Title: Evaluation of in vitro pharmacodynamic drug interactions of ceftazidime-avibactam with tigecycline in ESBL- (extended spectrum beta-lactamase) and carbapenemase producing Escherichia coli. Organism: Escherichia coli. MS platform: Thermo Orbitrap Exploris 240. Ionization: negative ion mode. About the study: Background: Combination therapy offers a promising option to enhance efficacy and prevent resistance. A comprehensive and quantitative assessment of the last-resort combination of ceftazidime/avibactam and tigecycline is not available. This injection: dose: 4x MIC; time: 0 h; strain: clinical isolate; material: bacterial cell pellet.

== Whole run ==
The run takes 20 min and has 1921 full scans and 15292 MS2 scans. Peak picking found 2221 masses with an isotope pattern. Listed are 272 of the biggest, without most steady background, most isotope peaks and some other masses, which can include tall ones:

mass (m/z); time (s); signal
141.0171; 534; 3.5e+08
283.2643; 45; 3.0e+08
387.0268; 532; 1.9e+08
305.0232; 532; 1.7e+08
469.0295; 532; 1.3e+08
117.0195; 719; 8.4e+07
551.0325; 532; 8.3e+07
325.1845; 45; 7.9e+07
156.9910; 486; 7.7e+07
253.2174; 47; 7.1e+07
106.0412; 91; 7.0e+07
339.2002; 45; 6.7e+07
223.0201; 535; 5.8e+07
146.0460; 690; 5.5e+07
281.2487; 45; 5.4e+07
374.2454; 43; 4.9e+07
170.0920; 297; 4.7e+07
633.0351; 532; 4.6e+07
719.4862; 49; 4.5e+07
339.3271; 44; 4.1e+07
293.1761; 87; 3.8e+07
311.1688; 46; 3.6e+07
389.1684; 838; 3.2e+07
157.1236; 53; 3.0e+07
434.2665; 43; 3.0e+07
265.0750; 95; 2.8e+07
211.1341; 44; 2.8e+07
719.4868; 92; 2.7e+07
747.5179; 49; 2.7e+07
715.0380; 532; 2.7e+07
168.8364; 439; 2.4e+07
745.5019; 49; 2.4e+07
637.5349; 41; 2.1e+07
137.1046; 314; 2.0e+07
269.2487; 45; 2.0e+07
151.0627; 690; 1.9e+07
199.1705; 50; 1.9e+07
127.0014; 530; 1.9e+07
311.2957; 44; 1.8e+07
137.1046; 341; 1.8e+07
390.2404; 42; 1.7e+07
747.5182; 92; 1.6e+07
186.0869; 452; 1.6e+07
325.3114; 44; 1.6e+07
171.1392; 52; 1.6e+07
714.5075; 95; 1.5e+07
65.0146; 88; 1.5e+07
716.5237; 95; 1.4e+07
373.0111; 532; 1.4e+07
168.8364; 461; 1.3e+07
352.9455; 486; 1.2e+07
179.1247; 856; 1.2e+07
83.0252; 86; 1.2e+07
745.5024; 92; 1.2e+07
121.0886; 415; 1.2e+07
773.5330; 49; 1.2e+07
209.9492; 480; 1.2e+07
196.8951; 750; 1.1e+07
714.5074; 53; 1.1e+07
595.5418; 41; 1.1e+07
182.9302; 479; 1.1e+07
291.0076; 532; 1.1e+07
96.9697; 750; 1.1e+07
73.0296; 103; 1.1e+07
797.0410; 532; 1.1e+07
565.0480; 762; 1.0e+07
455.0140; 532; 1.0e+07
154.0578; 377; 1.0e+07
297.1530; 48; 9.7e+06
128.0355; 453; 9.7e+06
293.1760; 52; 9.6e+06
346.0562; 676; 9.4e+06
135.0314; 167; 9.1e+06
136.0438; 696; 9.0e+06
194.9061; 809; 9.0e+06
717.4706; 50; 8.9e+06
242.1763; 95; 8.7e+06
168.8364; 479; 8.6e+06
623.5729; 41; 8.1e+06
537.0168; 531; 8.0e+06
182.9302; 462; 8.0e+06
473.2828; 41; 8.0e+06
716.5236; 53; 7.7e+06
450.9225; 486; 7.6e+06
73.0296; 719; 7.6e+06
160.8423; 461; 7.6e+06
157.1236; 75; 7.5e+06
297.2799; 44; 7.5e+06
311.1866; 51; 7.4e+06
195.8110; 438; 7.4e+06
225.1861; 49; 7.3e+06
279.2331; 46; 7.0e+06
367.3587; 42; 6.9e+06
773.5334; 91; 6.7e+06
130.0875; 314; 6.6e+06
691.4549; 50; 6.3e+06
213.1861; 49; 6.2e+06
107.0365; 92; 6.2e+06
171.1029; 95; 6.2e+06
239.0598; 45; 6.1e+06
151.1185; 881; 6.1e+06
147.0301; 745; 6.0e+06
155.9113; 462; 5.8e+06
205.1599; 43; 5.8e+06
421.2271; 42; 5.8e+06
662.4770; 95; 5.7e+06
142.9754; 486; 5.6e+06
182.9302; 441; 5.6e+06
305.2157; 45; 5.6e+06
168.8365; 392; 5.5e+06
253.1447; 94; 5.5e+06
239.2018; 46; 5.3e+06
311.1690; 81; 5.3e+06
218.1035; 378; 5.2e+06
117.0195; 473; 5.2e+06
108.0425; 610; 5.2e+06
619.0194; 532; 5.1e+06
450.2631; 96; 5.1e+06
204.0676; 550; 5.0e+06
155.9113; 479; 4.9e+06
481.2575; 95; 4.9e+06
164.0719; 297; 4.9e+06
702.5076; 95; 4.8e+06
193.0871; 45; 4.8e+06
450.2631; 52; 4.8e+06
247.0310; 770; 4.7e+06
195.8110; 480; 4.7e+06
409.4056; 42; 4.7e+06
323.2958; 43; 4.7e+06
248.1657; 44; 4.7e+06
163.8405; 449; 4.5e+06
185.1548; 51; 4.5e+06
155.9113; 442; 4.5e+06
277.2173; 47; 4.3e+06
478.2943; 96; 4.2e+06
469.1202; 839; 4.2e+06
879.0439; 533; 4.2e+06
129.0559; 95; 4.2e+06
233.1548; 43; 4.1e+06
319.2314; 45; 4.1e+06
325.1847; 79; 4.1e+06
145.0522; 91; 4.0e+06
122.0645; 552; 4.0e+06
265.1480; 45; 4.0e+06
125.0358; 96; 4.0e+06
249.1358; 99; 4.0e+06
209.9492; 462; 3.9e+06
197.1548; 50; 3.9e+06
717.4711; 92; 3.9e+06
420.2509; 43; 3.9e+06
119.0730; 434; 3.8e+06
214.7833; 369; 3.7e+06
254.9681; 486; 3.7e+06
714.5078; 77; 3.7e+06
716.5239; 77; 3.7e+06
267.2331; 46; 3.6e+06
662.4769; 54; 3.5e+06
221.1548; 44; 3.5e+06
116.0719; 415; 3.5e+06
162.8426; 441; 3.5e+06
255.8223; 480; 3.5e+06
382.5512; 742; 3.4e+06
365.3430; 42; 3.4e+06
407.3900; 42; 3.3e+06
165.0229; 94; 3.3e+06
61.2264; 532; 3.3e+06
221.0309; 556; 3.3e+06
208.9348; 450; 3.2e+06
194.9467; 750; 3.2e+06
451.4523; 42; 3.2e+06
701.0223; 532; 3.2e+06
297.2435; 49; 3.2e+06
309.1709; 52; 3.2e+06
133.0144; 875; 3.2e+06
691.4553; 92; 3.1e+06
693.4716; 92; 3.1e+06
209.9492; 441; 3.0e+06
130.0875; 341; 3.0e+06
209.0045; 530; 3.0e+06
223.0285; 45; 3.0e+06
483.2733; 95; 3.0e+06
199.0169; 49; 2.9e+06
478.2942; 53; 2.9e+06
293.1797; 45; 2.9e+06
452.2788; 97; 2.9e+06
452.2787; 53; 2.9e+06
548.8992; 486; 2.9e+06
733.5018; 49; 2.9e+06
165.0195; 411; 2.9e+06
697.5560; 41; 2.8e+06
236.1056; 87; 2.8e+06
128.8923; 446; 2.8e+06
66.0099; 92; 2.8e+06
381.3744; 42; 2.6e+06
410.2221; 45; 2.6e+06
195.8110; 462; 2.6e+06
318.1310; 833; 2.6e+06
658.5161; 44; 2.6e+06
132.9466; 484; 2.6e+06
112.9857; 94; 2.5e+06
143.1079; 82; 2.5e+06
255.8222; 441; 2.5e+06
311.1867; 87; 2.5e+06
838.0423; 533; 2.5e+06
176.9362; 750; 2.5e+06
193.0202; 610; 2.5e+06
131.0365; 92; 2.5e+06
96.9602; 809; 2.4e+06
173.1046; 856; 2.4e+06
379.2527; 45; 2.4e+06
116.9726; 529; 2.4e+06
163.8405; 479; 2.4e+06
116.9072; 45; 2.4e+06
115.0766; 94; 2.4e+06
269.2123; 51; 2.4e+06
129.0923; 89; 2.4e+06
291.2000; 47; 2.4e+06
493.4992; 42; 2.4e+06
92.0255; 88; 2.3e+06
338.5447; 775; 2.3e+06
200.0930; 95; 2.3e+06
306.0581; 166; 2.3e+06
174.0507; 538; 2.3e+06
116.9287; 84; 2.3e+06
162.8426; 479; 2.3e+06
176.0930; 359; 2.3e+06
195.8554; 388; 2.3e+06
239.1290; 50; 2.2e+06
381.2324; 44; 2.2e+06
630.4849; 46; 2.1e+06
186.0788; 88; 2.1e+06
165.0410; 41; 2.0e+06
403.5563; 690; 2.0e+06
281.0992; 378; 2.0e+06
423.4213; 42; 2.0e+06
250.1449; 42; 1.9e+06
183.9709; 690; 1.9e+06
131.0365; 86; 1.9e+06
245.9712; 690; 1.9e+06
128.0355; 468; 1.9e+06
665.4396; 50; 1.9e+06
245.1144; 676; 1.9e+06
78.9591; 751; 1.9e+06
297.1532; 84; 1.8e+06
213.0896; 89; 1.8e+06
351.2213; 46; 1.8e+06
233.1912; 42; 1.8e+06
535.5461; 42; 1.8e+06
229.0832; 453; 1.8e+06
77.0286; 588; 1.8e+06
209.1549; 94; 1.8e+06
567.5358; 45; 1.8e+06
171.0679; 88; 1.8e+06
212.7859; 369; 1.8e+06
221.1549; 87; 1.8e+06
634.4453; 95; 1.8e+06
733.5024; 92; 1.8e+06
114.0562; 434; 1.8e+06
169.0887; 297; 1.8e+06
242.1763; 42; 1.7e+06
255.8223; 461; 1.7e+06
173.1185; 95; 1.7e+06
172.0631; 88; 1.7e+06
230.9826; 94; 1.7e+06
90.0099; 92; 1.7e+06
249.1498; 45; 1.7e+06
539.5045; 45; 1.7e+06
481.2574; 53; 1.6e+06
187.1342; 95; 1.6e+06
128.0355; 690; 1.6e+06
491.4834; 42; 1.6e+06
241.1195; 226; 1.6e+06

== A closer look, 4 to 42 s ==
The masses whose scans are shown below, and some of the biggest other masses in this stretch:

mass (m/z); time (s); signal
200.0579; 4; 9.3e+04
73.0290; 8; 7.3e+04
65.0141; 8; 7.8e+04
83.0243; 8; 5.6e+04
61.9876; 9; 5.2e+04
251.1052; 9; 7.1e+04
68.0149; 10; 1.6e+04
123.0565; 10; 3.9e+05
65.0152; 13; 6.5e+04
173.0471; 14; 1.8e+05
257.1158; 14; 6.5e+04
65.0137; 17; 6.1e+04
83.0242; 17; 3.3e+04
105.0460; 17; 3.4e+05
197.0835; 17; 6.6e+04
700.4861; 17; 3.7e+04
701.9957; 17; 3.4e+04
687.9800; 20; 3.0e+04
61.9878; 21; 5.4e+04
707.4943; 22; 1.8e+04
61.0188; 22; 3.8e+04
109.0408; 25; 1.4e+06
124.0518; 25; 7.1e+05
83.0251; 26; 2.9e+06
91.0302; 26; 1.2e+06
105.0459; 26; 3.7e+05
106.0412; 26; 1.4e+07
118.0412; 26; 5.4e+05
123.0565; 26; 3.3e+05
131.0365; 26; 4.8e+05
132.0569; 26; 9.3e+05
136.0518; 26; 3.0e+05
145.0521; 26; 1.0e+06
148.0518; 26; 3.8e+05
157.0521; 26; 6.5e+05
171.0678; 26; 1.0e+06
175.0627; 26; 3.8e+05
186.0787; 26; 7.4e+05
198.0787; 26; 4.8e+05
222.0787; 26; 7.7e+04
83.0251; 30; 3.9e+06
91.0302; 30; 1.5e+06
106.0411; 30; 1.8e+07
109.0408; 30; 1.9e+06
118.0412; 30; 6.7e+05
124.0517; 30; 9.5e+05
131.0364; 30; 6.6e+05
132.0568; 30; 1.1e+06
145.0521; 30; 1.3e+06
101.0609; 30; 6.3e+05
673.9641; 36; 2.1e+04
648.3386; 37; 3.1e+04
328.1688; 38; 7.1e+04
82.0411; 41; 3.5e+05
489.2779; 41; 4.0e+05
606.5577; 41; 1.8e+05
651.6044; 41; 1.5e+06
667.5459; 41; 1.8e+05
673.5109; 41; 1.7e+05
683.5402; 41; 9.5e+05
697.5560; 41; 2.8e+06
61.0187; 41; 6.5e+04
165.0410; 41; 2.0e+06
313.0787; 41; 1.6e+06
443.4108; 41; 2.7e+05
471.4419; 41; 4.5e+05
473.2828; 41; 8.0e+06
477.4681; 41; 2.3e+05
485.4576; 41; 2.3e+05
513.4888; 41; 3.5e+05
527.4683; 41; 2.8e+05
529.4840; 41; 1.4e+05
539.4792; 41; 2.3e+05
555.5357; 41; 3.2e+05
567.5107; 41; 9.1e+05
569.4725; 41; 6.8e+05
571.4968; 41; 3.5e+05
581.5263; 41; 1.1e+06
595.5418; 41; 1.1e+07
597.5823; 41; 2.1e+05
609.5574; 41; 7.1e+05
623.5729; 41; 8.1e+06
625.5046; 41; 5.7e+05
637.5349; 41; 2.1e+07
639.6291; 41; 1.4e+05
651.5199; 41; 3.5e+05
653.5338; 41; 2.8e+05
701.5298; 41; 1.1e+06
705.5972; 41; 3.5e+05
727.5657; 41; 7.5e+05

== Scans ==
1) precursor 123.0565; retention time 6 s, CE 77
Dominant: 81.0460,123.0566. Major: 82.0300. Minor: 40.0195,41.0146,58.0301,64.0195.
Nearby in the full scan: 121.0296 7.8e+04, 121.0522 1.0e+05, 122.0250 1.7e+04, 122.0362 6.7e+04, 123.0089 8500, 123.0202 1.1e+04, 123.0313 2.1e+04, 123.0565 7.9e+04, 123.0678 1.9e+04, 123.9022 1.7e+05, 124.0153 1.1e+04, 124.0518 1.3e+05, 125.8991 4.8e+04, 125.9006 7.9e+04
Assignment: Composition C6H7N2O-; not identified further.
Assigned peaks:
- 40.0195 = C2H2N-
- 58.0301 = C2H4NO-
- 64.0195 = C4H2N-
- 81.0460 = C4H5N2-
- 82.0300 = C4H4NO-
- 123.0566 = precursor

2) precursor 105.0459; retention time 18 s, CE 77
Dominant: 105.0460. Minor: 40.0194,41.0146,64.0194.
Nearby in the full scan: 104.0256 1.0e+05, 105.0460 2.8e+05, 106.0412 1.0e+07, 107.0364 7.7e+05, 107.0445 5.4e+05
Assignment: Composition C6H5N2-; not identified further.
Assigned peaks:
- 40.0194 = C2H2N-
- 64.0194 = C4H2N-
- 105.0460 = precursor

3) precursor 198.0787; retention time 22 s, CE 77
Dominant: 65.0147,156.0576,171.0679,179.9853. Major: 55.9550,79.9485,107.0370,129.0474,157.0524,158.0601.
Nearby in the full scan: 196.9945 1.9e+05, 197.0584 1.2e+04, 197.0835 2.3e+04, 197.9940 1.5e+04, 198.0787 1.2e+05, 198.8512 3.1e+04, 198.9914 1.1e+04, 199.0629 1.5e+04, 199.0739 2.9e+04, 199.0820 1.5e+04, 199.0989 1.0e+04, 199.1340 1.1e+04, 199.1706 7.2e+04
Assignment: Likely formula C10H9N5 ([M-H]-, ion C10H8N5-).
Assigned peaks:
- 65.0147 = C3HN2-
- 107.0370 = C4H3N4-
- 156.0576 = C9H6N3-
- 157.0524 = C8H5N4-
- 158.0601 = C8H6N4-•
- 171.0679 = C9H7N4-

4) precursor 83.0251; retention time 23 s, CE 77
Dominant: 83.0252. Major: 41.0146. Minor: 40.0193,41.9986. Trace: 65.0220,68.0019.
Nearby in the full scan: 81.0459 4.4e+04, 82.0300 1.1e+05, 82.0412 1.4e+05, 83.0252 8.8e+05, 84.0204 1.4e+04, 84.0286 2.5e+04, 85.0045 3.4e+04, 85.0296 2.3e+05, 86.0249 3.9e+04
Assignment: Likely formula C3H4N2O ([M-H]-, ion C3H3N2O-).
Chance of each structure for C3H4N2O [M-H]-:
- N-cyanoacetamide, CC(=O)NC#N: 0.25
- none of these: 0.75
Assigned peaks:
- 40.0193 = C2H2N-
- 41.9986 = CNO-
- 68.0019 = C2N2O-•
- 83.0252 = precursor

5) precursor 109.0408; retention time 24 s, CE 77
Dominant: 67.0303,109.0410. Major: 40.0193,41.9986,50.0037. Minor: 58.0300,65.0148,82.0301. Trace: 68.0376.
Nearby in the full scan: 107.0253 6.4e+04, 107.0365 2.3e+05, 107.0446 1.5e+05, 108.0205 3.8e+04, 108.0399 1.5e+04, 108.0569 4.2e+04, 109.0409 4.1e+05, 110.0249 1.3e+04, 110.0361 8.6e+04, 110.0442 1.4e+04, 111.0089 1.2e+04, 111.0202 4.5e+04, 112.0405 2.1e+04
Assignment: Composition C5H5N2O-; not identified further.
Assigned peaks:
- 40.0193 = C2H2N-
- 41.9986 = CNO-
- 50.0037 = C3N-
- 65.0148 = C3HN2-
- 67.0303 = C3H3N2-
- 82.0301 = C4H4NO-
- 109.0410 = precursor

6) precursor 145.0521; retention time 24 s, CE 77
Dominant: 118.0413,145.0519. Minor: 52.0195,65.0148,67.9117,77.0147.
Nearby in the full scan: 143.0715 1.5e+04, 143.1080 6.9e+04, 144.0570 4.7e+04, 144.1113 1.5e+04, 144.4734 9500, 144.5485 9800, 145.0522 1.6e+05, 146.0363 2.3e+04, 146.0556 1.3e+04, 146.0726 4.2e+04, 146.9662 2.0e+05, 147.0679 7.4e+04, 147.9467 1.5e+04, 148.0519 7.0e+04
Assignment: Likely formula C7H6N4 ([M-H]-, ion C7H5N4-).
Assigned peaks:
- 52.0195 = C3H2N-
- 65.0148 = C3HN2-
- 77.0147 = C4HN2-
- 118.0413 = C6H4N3-
- 145.0519 = precursor

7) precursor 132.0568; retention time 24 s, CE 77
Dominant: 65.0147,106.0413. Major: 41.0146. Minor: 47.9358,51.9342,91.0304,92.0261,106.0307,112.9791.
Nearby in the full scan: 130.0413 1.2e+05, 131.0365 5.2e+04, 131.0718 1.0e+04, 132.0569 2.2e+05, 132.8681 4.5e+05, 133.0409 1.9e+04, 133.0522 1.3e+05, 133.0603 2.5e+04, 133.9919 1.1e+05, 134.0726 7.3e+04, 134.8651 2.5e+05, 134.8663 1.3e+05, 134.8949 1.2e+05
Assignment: Composition C7H6N3-; not identified further.
Assigned peaks:
- 65.0147 = C3HN2-
- 91.0304 = C5H3N2-
- 92.0261 = C4H2N3-
- 106.0413 = C5H4N3-

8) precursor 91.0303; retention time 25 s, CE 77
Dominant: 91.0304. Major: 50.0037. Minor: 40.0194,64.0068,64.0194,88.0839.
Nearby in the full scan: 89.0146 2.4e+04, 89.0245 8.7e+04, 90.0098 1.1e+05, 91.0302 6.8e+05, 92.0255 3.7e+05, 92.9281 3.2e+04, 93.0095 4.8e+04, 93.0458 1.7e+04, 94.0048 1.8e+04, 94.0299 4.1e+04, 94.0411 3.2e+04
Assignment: Composition C5H3N2-; not identified further.
Assigned peaks:
- 50.0037 = C3N-
- 64.0068 = C3N2-•
- 64.0194 = C4H2N-
- 91.0304 = precursor

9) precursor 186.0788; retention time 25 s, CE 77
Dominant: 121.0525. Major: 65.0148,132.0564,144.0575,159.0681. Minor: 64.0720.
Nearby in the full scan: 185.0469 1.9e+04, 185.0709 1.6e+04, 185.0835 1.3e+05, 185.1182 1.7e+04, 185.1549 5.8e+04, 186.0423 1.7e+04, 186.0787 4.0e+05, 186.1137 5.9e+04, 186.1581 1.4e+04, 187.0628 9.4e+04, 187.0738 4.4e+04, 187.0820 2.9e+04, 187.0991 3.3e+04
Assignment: Likely formula C9H9N5 ([M-H]-, ion C9H8N5-).
Assigned peaks:
- 65.0148 = C3HN2-
- 121.0525 = C5H5N4-
- 132.0564 = C7H6N3-
- 144.0575 = C8H6N3-
- 159.0681 = C8H7N4-

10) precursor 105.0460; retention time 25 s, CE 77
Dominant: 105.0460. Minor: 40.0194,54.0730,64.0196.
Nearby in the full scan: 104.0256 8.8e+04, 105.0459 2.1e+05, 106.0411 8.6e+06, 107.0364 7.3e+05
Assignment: Composition C6H5N2-; not identified further.
Assigned peaks:
- 40.0194 = C2H2N-
- 64.0196 = C4H2N-
- 105.0460 = precursor

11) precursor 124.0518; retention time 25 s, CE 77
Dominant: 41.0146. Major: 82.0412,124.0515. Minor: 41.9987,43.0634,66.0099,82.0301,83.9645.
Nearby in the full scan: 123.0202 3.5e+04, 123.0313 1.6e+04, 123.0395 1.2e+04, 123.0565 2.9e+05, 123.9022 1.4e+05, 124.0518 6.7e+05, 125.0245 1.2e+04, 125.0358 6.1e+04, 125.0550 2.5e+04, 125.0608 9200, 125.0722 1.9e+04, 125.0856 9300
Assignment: Likely formula C5H7N3O ([M-H]-, ion C5H6N3O-).
Chance of each structure for C5H7N3O [M-H]-:
- CC1=NC(=N)NC(=O)C1 (in silico): 0.06
- 6-amino-2-imino-3H-pyridin-4-ol, N=C1CC(O)=CC(N)=N1: 0.04
- none of these: 0.90
Assigned peaks:
- 41.9987 = CNO-
- 82.0301 = C4H4NO-
- 82.0412 = C3H4N3-
- 124.0515 = precursor

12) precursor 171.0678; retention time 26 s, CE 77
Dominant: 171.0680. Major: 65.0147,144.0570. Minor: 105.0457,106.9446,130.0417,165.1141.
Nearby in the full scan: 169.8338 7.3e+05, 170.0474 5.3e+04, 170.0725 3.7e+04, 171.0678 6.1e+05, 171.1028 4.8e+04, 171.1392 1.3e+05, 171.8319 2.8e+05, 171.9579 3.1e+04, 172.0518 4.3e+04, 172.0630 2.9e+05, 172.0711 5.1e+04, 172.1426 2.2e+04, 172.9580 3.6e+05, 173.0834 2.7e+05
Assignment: Composition C9H7N4-; not identified further.
Assigned peaks:
- 65.0147 = C3HN2-
- 105.0457 = C6H5N2-
- 130.0417 = C7H4N3-
- 144.0570 = C8H6N3-
- 171.0680 = precursor

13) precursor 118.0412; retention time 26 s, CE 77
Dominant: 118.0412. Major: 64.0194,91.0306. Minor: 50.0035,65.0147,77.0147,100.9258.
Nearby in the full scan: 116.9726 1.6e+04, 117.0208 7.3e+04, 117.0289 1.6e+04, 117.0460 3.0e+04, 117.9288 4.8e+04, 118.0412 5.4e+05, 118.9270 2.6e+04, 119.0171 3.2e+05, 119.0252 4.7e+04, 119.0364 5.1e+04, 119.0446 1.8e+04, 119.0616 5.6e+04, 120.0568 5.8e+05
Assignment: Likely formula C6H5N3 ([M-H]-, ion C6H4N3-).
Chance of each structure for C6H5N3 [M-H]-:
- 5H-pyrrolo[2,3-b]pyrazine, c1cnc2[nH]ccc2n1: 0.07
- propane-1,1,3-tricarbonitrile, N#CCCC(C#N)C#N: 0.05
- Pyrazolopyrimidine, c1cnc2ccnn2c1: 0.03
- none of these: 0.85
Assigned peaks:
- 50.0035 = C3N-
- 64.0194 = C4H2N-
- 65.0147 = C3HN2-
- 77.0147 = C4HN2-
- 91.0306 = C5H3N2-
- 118.0412 = precursor

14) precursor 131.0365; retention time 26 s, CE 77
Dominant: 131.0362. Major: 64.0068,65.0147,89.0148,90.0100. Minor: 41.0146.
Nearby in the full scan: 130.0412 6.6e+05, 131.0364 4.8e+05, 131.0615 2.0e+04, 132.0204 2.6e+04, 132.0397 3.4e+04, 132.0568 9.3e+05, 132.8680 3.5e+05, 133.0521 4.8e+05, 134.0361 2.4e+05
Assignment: Composition C6H3N4-; not identified further.
Assigned peaks:
- 64.0068 = C3N2-•
- 65.0147 = C3HN2-
- 90.0100 = C4N3-
- 131.0362 = precursor

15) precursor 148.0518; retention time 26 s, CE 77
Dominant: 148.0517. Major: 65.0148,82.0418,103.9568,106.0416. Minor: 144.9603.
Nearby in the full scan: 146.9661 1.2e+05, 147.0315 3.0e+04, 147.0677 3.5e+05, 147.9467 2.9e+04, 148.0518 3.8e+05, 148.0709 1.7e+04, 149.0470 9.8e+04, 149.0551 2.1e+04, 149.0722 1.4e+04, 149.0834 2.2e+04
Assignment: Likely formula C7H7N3O ([M-H]-, ion C7H6N3O-).
Chance of each structure for C7H7N3O [M-H]-:
- 5-methyl-1H-pyrazolo[1,5-a]pyrimidin-7-one, Cc1cc(=O)n2[nH]ccc2n1: 0.09
- 4-amino-6-methyl-2-oxo-1H-pyridine-3-carbonitrile, Cc1cc(N)c(C#N)c(=O)[nH]1: 0.03
- none of these: 0.88
Assigned peaks:
- 65.0148 = C3HN2-
- 82.0418 = C3H4N3-
- 106.0416 = C5H4N3-
- 148.0517 = precursor

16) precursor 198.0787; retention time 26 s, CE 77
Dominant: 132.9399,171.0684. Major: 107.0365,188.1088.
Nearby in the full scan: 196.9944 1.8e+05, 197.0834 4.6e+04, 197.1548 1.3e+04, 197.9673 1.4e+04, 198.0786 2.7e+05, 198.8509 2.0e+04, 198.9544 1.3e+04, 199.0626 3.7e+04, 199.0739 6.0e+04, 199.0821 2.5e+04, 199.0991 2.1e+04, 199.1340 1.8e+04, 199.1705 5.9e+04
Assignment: Composition C10H8N5-; not identified further.
Assigned peaks:
- 107.0365 = C4H3N4-
- 171.0684 = C9H7N4-

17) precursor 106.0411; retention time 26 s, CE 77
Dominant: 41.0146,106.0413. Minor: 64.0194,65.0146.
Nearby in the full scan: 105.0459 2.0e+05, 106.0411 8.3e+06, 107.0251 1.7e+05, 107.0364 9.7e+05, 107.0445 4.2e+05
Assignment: Composition C5H4N3-; not identified further.
Assigned peaks:
- 64.0194 = C4H2N-
- 65.0146 = C3HN2-
- 106.0413 = precursor

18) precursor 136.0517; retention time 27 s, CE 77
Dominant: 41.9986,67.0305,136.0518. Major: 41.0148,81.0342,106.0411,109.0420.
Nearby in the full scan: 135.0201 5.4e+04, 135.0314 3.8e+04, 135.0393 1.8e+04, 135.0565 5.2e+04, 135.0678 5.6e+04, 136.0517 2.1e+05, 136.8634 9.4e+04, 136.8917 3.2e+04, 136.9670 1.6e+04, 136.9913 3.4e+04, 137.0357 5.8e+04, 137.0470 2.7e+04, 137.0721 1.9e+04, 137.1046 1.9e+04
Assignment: Composition C6H6N3O-; not identified further.
Assigned peaks:
- 41.9986 = CNO-
- 67.0305 = C3H3N2-
- 81.0342 = C5H5O-
- 106.0411 = C5H4N3-
- 136.0518 = precursor

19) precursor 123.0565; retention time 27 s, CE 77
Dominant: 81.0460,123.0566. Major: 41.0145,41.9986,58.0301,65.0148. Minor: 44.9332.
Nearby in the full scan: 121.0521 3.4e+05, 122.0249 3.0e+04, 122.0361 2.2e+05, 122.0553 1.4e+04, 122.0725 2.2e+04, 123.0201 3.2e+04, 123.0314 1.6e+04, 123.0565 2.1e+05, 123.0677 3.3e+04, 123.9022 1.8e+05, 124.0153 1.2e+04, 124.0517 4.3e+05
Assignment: Likely formula C6H8N2O ([M-H]-, ion C6H7N2O-).
Chance of each structure for C6H8N2O [M-H]-:
- 2-methyl-4-methylidene-1H-pyrimidin-6-one, C=C1CC(=O)NC(C)=N1: 0.16
- N-[(E)-1-cyanoprop-1-en-2-yl]acetamide, CC(=O)NC(C)=CC#N: 0.16
- N-(2H-pyrrol-5-yl)acetamide, CC(=O)NC1=NCC=C1: 0.16
- none of these: 0.52
Assigned peaks:
- 41.9986 = CNO-
- 58.0301 = C2H4NO-
- 65.0148 = C3HN2-
- 81.0460 = C4H5N2-
- 123.0566 = precursor

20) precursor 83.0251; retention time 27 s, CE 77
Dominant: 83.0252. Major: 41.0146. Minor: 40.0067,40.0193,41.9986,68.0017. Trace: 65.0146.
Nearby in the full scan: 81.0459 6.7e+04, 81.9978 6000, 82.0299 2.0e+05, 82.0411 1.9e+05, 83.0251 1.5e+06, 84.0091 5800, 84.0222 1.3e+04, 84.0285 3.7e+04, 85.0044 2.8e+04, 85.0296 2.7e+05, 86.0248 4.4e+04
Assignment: Likely formula C3H4N2O ([M-H]-, ion C3H3N2O-).
Chance of each structure for C3H4N2O [M-H]-:
- N-cyanoacetamide, CC(=O)NC#N: 0.25
- none of these: 0.75
Assigned peaks:
- 40.0193 = C2H2N-
- 41.9986 = CNO-
- 65.0146 = C3HN2-
- 68.0017 = C2N2O-•
- 83.0252 = precursor

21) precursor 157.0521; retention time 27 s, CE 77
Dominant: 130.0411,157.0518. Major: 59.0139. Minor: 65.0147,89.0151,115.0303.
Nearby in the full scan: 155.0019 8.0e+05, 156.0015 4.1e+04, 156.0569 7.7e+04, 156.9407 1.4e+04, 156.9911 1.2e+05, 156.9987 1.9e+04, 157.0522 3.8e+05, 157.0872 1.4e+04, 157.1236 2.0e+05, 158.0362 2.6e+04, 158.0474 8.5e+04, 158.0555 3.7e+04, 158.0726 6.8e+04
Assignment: Likely formula C8H6N4 ([M-H]-, ion C8H5N4-).
Chance of each structure for C8H6N4 [M-H]-:
- [3-(cyanoamino)phenyl]cyanamide, N#CNc1cccc(NC#N)c1: 0.05
- [2-(cyanoamino)phenyl]cyanamide, N#CNc1ccccc1NC#N: 0.05
- quinoxaline-2,3-diimine, N=C1N=c2ccccc2=NC1=N: 0.05
- [4-(cyanoamino)phenyl]cyanamide, N#CNc1ccc(NC#N)cc1: 0.04
- none of these: 0.81
Assigned peaks:
- 65.0147 = C3HN2-
- 130.0411 = C7H4N3-
- 157.0518 = precursor

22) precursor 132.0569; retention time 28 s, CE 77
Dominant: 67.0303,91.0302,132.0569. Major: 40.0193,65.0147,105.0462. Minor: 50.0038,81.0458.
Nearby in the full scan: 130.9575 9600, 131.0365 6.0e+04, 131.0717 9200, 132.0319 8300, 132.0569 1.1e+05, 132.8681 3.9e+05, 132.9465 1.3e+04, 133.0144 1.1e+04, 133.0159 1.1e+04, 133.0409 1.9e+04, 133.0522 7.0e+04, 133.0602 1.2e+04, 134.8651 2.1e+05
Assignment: Composition C7H6N3-; not identified further.
Assigned peaks:
- 40.0193 = C2H2N-
- 50.0038 = C3N-
- 65.0147 = C3HN2-
- 67.0303 = C3H3N2-
- 91.0302 = C5H3N2-
- 105.0462 = C6H5N2-
- 132.0569 = precursor

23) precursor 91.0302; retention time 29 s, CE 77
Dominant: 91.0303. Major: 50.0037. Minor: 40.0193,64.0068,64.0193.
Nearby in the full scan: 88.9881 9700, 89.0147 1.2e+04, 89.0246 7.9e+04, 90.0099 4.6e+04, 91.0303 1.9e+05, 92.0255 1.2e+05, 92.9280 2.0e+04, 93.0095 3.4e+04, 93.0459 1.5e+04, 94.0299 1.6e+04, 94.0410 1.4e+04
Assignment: Likely formula C5H4N2 ([M-H]-, ion C5H3N2-).
Chance of each structure for C5H4N2 [M-H]-:
- Pyrrole-2-carbonitrile, N#Cc1ccc[nH]1: 0.08
- 1H-pyrrole-3-carbonitrile, N#Cc1cc[nH]c1: 0.06
- none of these: 0.86
Assigned peaks:
- 50.0037 = C3N-
- 64.0068 = C3N2-•
- 64.0193 = C4H2N-
- 91.0303 = precursor

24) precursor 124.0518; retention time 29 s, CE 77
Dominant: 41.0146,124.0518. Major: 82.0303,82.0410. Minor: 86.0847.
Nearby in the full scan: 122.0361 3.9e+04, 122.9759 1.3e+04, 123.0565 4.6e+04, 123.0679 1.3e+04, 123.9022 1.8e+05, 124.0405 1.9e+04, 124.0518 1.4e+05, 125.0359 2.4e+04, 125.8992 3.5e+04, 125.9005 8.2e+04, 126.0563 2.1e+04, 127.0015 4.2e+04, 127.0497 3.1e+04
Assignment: Composition C5H6N3O-; not identified further.
Assigned peaks:
- 82.0303 = C4H4NO-
- 82.0410 = C3H4N3-
- 124.0518 = precursor

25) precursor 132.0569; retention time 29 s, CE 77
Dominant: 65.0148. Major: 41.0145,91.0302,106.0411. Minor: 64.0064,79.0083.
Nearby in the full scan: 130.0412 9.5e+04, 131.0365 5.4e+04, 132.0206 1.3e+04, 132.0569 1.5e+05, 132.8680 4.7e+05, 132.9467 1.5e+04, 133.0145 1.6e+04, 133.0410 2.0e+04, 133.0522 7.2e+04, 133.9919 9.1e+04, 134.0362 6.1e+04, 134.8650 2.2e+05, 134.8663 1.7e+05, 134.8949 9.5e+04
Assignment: Composition C7H6N3-; not identified further.
Assigned peaks:
- 64.0064 = C3N2-•
- 65.0148 = C3HN2-
- 91.0302 = C5H3N2-
- 106.0411 = C5H4N3-

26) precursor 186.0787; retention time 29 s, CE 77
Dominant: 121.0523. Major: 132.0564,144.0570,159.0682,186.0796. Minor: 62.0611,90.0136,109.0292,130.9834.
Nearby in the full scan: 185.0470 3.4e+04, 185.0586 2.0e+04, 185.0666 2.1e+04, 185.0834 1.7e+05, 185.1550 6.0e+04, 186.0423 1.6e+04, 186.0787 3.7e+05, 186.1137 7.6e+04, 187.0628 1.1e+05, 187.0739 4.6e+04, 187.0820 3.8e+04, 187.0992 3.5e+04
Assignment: Likely formula C9H9N5 ([M-H]-, ion C9H8N5-).
Assigned peaks:
- 121.0523 = C5H5N4-
- 132.0564 = C7H6N3-
- 144.0570 = C8H6N3-
- 159.0682 = C8H7N4-
- 186.0796 = precursor

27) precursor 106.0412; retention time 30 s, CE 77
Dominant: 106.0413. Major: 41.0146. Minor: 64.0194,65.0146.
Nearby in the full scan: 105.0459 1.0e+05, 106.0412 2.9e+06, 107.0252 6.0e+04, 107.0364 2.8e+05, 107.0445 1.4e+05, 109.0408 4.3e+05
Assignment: Composition C5H4N3-; not identified further.
Assigned peaks:
- 64.0194 = C4H2N-
- 65.0146 = C3HN2-
- 106.0413 = precursor

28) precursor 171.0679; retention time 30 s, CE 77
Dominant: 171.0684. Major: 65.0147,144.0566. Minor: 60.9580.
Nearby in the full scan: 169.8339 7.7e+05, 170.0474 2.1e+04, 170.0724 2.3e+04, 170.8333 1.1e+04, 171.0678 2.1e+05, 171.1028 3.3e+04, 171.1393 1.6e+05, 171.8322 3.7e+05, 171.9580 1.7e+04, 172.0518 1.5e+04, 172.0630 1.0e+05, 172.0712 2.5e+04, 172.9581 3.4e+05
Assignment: Likely formula C9H8N4 ([M-H]-, ion C9H7N4-).
Assigned peaks:
- 65.0147 = C3HN2-
- 144.0566 = C8H6N3-
- 171.0684 = precursor

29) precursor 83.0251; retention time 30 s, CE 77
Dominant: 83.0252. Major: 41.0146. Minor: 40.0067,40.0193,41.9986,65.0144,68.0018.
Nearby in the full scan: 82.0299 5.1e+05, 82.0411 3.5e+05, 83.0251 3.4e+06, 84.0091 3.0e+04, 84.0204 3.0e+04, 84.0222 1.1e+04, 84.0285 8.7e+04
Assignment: Composition C3H3N2O-; not identified further.
Assigned peaks:
- 40.0193 = C2H2N-
- 41.9986 = CNO-
- 65.0144 = C3HN2-
- 68.0018 = C2N2O-•
- 83.0252 = precursor

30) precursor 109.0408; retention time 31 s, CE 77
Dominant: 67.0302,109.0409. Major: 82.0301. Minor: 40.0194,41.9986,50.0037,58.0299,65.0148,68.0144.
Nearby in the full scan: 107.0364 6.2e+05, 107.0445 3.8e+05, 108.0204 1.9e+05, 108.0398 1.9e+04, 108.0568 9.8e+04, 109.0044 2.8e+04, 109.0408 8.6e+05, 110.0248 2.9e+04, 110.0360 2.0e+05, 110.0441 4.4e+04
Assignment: Likely formula C5H6N2O ([M-H]-, ion C5H5N2O-).
Chance of each structure for C5H6N2O [M-H]-:
- N-[(Z)-2-cyanoethenyl]acetamide, CC(=O)NC=CC#N: 0.31
- N-(1-cyanoethenyl)acetamide, C=C(C#N)NC(C)=O: 0.08
- none of these: 0.61
Assigned peaks:
- 40.0194 = C2H2N-
- 41.9986 = CNO-
- 50.0037 = C3N-
- 65.0148 = C3HN2-
- 67.0302 = C3H3N2-
- 68.0144 = C3H2NO-
- 82.0301 = C4H4NO-
- 109.0409 = precursor

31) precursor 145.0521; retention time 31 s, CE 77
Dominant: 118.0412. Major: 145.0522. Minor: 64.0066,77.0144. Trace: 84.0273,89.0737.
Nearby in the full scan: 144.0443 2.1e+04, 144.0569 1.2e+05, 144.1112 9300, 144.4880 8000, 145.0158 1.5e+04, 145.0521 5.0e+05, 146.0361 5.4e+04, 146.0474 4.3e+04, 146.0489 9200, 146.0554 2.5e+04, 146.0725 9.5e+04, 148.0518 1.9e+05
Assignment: Likely formula C7H6N4 ([M-H]-, ion C7H5N4-).
Assigned peaks:
- 77.0144 = C4HN2-
- 118.0412 = C6H4N3-
- 145.0522 = precursor

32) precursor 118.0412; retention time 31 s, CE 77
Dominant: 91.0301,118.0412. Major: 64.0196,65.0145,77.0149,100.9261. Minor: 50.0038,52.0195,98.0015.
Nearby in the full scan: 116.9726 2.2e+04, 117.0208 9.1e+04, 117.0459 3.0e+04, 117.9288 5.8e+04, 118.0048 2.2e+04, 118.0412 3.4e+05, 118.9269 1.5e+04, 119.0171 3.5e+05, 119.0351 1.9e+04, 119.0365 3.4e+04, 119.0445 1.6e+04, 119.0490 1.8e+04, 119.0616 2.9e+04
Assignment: Composition C6H4N3-; not identified further.
Assigned peaks:
- 50.0038 = C3N-
- 52.0195 = C3H2N-
- 64.0196 = C4H2N-
- 65.0145 = C3HN2-
- 77.0149 = C4HN2-
- 91.0301 = C5H3N2-
- 118.0412 = precursor

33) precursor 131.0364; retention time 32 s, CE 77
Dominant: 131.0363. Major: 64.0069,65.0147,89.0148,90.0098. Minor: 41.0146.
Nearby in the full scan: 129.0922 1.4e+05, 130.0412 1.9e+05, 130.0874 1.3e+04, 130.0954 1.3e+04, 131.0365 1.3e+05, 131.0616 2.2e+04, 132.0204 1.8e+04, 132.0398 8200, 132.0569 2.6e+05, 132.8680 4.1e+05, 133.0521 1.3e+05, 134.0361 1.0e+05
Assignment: Composition C6H3N4-; not identified further.
Assigned peaks:
- 64.0069 = C3N2-•
- 65.0147 = C3HN2-
- 90.0098 = C4N3-
- 131.0363 = precursor

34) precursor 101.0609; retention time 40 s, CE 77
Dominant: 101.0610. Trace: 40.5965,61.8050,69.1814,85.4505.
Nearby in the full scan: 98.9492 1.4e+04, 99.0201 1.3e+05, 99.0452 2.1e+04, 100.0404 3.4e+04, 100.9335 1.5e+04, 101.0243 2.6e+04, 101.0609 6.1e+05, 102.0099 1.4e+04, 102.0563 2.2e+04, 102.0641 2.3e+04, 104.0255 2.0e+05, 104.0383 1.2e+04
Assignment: Composition C5H9O2-; not identified further. This scan alone may not settle the call.

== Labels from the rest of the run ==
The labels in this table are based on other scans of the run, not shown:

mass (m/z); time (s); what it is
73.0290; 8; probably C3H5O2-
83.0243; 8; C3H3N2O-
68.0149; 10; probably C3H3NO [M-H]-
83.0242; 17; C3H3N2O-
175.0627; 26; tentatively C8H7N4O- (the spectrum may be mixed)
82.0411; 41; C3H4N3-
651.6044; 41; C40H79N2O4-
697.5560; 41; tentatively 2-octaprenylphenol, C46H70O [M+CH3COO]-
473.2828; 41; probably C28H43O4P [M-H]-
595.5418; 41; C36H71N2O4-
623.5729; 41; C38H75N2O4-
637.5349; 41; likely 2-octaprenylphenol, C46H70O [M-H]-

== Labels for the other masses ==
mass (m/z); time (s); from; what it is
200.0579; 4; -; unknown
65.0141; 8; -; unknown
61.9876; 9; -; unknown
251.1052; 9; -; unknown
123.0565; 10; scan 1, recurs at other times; C6H7N2O- (perhaps background, or a peak's tail)
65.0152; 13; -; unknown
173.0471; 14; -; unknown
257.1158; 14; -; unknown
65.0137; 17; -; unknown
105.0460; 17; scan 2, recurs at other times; C6H5N2- (perhaps background, or a peak's tail)
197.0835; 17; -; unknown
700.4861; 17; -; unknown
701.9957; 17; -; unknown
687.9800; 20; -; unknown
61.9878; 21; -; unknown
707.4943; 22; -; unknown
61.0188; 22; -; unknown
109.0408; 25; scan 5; C5H5N2O-
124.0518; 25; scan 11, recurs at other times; probably C5H7N3O [M-H]- (perhaps background, or a peak's tail)
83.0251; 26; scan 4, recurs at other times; probably C3H4N2O [M-H]- (perhaps background, or a peak's tail)
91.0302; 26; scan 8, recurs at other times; C5H3N2- (perhaps background, or a peak's tail)
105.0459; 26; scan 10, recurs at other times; C6H5N2- (perhaps background, or a peak's tail)
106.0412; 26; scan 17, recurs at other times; C5H4N3- (perhaps background, or a peak's tail)
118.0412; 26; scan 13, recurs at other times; probably C6H5N3 [M-H]- (perhaps background, or a peak's tail)
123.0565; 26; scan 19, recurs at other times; probably C6H8N2O [M-H]- (perhaps background, or a peak's tail)
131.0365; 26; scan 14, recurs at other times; C6H3N4- (perhaps background, or a peak's tail)
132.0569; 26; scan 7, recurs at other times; C7H6N3- (perhaps background, or a peak's tail)
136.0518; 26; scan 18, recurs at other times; C6H6N3O- (perhaps background, or a peak's tail)
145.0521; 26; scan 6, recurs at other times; probably C7H6N4 [M-H]- (perhaps background, or a peak's tail)
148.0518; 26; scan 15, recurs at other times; probably C7H7N3O [M-H]- (perhaps background, or a peak's tail)
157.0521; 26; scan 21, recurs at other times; probably C8H6N4 [M-H]- (perhaps background, or a peak's tail)
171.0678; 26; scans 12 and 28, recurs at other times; probably C9H8N4 [M-H]- (perhaps background, or a peak's tail)
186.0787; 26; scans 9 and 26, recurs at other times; probably C9H9N5 [M-H]- (perhaps background, or a peak's tail)
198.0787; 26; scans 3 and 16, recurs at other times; probably C10H9N5 [M-H]- (perhaps background, or a peak's tail)
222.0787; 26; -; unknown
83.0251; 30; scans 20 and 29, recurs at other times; probably C3H4N2O [M-H]- (perhaps background, or a peak's tail)
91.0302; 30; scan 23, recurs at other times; probably C5H4N2 [M-H]- (perhaps background, or a peak's tail)
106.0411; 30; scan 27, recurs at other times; C5H4N3- (perhaps background, or a peak's tail)
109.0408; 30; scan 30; probably C5H6N2O [M-H]-
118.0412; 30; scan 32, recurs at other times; C6H4N3- (perhaps background, or a peak's tail)
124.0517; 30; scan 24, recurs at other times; C5H6N3O- (perhaps background, or a peak's tail)
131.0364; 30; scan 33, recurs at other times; C6H3N4- (perhaps background, or a peak's tail)
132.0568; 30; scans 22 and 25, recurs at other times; C7H6N3- (perhaps background, or a peak's tail)
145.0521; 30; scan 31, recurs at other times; probably C7H6N4 [M-H]- (perhaps background, or a peak's tail)
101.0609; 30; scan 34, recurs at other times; probably C5H9O2- (perhaps background, or a peak's tail)
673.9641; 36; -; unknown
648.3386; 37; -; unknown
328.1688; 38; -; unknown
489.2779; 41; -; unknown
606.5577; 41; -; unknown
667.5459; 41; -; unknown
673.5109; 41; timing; probably [M+Cl]- of the molecule that gives 637.5349 (likely 2-octaprenylphenol)
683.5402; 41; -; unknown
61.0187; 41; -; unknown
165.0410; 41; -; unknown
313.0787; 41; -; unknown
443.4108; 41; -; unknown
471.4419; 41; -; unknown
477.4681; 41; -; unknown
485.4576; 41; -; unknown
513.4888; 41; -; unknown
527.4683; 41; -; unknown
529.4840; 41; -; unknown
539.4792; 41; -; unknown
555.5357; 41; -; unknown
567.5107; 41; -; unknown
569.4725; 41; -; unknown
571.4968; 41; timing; probably [M+Cl]- of the molecule that gives 595.5418 (C34H68N2O2)
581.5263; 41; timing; probably [M+HCOO]- of the molecule that gives 595.5418 (C34H68N2O2)
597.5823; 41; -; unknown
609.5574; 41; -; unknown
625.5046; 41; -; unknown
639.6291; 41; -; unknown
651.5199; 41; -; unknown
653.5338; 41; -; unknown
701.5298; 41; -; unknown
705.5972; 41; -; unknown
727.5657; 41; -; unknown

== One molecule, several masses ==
- At 41 s, 2 masses probably come from one molecule, likely 2-octaprenylphenol (C46H70O): 637.5349 [M-H]- and 673.5109 [M+Cl]-.
- At 41 s, 3 masses probably come from one molecule, C34H68N2O2: 595.5418 [M+CH3COO]-, 581.5263 [M+HCOO]- and 571.4968 [M+Cl]-.